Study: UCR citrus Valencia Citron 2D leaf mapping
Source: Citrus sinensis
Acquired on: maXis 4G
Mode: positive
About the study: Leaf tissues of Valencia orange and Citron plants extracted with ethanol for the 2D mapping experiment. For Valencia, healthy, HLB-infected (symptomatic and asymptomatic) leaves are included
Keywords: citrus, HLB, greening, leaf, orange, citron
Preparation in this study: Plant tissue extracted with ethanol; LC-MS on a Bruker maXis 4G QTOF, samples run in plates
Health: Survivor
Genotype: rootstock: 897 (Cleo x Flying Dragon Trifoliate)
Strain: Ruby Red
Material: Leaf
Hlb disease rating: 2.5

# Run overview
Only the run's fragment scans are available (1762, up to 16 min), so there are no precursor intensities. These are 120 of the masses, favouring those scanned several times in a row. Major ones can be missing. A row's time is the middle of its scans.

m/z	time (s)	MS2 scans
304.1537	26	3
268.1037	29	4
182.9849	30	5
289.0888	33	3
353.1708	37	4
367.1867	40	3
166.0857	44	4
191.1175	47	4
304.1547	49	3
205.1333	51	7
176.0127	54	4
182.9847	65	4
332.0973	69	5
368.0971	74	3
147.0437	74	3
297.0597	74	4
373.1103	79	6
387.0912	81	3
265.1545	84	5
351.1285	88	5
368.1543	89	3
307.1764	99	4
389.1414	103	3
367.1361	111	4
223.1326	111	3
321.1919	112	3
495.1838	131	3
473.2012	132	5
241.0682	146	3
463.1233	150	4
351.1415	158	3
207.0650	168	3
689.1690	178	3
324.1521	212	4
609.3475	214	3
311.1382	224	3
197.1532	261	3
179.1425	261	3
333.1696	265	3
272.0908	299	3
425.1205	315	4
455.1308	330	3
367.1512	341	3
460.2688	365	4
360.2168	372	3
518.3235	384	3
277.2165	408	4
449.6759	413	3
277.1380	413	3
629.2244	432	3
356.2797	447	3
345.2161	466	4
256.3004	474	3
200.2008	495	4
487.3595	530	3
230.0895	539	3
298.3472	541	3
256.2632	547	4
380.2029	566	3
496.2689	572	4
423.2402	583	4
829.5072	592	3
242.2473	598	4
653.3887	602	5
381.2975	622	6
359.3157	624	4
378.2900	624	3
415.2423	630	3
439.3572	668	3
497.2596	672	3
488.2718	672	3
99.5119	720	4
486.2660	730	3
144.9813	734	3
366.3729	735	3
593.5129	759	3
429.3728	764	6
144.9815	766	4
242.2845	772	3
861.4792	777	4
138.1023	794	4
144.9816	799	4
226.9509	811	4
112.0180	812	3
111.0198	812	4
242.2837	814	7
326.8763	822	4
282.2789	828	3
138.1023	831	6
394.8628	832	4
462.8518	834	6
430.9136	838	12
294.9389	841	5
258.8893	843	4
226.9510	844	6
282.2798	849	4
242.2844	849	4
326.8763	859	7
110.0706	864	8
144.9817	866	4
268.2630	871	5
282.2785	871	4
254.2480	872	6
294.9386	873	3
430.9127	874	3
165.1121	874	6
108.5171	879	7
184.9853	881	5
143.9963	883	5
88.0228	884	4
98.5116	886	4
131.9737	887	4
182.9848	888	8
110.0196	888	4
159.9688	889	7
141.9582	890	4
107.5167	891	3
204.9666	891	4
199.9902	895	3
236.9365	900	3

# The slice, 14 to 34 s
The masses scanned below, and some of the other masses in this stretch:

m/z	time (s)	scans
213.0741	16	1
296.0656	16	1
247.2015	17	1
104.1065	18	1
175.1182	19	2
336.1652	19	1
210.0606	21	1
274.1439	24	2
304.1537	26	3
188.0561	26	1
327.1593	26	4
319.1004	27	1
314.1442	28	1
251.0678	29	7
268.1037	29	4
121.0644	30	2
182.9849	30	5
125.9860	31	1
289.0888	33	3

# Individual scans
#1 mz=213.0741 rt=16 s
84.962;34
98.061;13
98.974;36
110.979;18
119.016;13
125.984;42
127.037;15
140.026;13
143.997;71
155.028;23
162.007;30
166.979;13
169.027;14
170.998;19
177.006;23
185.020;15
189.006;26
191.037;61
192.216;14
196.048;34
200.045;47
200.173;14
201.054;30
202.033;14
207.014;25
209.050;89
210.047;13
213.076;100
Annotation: Losses from the precursor: NH3 to 196.048.

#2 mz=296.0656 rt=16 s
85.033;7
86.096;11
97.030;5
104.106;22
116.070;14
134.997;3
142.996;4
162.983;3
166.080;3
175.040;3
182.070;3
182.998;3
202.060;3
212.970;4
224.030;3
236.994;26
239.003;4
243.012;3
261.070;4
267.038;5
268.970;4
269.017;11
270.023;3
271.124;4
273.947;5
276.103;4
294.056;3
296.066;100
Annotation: By mass alone: 142.996 C5H3O5+, 116.070 C5H10NO2+, 104.106 C5H14NO+, 86.096 C5H12N+. Commonly read as 104.106 (choline), 86.096 (leucine or isoleucine immonium), though other structures fit.

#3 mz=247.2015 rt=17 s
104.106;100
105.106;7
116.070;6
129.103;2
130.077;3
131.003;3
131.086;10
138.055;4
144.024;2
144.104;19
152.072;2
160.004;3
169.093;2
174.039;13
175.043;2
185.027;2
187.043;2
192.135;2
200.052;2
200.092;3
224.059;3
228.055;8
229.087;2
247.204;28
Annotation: Candidate ion formulas, none certain: C12H27N2O3+ 0.12. By mass alone: 116.070 C5H10NO2+, 104.106 C5H14NO+. Commonly read as 104.106 (choline), though other structures fit.

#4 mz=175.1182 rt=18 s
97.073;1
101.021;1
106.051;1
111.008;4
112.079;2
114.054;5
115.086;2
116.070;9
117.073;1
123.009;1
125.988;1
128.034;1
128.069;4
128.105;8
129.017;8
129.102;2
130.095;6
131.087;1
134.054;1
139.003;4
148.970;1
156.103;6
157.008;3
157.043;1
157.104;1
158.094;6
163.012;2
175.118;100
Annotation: The ion is C6H15N4O2+. A better scan would help confirm this.

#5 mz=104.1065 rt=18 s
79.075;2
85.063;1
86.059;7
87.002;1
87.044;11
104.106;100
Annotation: Unknown.

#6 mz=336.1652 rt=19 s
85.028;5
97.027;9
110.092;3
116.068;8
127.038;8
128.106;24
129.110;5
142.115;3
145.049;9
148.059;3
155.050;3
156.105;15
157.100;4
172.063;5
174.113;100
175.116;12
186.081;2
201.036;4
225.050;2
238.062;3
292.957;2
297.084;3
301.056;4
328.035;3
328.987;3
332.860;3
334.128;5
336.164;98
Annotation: Ion C14H26NO8+, likely [M+H]+ of C14H25NO8; structure open.
Annotated peaks:
- 85.028: C4H5O2+
- 97.027: C5H5O2+
- 127.038: C6H7O3+
- 128.106: C7H14NO+
- 145.049: C6H9O4+
- 157.100: C12H13+
- 174.113: C8H16NO3+
- 336.164: C14H26NO8+ precursor

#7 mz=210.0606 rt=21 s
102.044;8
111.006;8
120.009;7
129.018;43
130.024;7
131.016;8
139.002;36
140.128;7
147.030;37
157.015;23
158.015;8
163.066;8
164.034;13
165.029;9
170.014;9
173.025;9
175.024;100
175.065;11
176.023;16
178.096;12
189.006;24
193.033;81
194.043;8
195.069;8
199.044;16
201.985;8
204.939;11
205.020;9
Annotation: The ion is C6H12NO7+.
Annotated peaks:
- 129.018: C5H5O4+
- 147.030: C5H7O5+ (loss of CH5NO2)
- 175.024: C6H7O6+ (loss of H2O + NH3)
- 193.033: C6H9O7+ (loss of NH3)

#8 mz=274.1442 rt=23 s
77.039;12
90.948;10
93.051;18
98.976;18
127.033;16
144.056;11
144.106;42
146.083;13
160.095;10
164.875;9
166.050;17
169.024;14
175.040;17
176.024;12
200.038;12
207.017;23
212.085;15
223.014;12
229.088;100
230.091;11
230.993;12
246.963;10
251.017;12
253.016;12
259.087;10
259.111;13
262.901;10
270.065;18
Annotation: Ion formula probably C16H20NO3+. Some main peaks are unassigned, so the spectrum may be mixed.

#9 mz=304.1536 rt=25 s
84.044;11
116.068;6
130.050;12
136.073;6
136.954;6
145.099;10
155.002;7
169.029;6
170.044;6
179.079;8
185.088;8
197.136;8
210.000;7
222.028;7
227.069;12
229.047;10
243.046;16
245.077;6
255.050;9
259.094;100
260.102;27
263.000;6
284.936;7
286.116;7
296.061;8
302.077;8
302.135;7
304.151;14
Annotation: Ion formula probably C17H22NO4+. A better scan would help confirm this.
Annotated peaks:
- 84.044: C4H6NO+
- 130.050: C5H8NO3+
- 170.044: C7H8NO4+
- 227.069: C14H11O3+
- 259.094: C15H15O4+ (loss of C2H7N)
- 304.151: C17H22NO4+ precursor

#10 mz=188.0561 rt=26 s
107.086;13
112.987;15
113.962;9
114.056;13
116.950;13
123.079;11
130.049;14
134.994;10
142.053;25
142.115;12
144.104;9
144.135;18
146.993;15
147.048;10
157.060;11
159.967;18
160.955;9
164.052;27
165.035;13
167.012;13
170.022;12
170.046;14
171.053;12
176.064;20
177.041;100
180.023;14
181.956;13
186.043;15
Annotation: The ion is C7H10NO5+. A better scan would help confirm this. Some main peaks are unassigned, so the spectrum may be mixed.

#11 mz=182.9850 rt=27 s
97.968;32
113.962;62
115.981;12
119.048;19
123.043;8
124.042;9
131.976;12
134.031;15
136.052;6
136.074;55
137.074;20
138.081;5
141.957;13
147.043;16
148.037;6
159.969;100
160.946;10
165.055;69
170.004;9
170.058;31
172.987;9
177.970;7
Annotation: Likely inorganic or metal-containing ion.

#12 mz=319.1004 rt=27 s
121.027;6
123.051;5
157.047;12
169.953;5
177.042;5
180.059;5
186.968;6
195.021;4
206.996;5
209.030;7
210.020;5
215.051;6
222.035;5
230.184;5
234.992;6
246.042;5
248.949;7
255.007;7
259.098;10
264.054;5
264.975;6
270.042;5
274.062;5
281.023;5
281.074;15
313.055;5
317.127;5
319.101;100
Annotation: The ion is C11H20NaO9+. This ion alone may not settle the call.

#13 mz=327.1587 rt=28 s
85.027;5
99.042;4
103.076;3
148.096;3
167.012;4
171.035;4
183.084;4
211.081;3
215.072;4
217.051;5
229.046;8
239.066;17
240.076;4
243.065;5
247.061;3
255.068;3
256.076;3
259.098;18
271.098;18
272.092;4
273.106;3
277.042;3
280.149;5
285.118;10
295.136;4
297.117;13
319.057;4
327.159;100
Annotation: Ion C20H23O4+, likely [M+H]+ of C20H22O4; structure open.

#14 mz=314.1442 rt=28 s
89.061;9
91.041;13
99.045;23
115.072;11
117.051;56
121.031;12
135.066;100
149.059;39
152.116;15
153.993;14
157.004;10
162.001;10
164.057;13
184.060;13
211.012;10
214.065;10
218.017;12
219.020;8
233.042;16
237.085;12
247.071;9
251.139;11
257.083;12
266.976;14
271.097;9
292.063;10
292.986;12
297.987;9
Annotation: Ion formula probably C11H24NO9+. This ion alone may not settle the call.

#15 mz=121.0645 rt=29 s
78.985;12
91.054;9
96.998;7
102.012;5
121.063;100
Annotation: The ion is C8H9O+. A better scan would help confirm this.

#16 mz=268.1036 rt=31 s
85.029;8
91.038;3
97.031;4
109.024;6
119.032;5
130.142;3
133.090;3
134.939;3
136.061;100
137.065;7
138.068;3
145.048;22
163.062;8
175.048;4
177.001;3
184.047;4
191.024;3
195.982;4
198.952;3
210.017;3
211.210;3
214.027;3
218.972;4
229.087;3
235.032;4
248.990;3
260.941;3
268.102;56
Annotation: [M+H]+ of C10H13N5O4; a weak lead is Adenosine, Nc1ncnc2c1ncn2C1OC(CO)C(O)C1O or something close to it.
Chance of each structure for C10H13N5O4 [M+H]+:
- Adenosine, Nc1ncnc2c1ncn2C1OC(CO)C(O)C1O (0.49)
- other (0.51)
Annotated peaks:
- 85.029: C4H5O2+
- 145.048: C6H9O4+
- 163.062: C7H7N4O+
- 268.102: C10H14N5O4+ precursor

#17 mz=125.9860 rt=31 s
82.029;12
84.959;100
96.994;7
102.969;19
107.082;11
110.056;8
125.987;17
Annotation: Probably not a sample metabolite as such: calcium adduct ion, CaC3H4NO2+.

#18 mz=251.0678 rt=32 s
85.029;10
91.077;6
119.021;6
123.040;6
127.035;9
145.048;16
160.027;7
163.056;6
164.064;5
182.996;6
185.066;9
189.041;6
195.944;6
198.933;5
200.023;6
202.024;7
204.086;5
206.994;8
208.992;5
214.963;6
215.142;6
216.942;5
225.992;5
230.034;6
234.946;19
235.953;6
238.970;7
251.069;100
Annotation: Ion formula probably C14H12NaO3+. This ion alone may not settle the call.

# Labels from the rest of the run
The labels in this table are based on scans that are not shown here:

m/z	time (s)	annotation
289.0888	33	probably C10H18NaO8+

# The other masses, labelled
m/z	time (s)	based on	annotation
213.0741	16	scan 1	unknown
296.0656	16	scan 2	unknown
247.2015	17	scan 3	unknown
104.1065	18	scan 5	unknown
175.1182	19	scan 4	probably C6H15N4O2+
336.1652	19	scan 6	probably C14H25NO8 [M+H]+
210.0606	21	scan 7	C6H12NO7+
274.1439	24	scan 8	tentatively C16H20NO3+ (the spectrum may be mixed)
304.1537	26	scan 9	tentatively C17H22NO4+
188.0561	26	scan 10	probably C7H10NO5+ (the spectrum may be mixed)
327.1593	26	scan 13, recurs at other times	probably C20H22O4 [M+H]+ (perhaps background, or a peak's tail)
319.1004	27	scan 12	probably C11H20NaO9+
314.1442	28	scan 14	tentatively C11H24NO9+
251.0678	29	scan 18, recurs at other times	tentatively C14H12NaO3+ (perhaps background, or a peak's tail)
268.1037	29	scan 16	tentatively Adenosine or an isomer, C10H13N5O4 [M+H]+
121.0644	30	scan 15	probably C8H9O+
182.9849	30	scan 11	probably an inorganic or metal-containing ion
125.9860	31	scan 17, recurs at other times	probably a calcium adduct ion (perhaps background, or a peak's tail)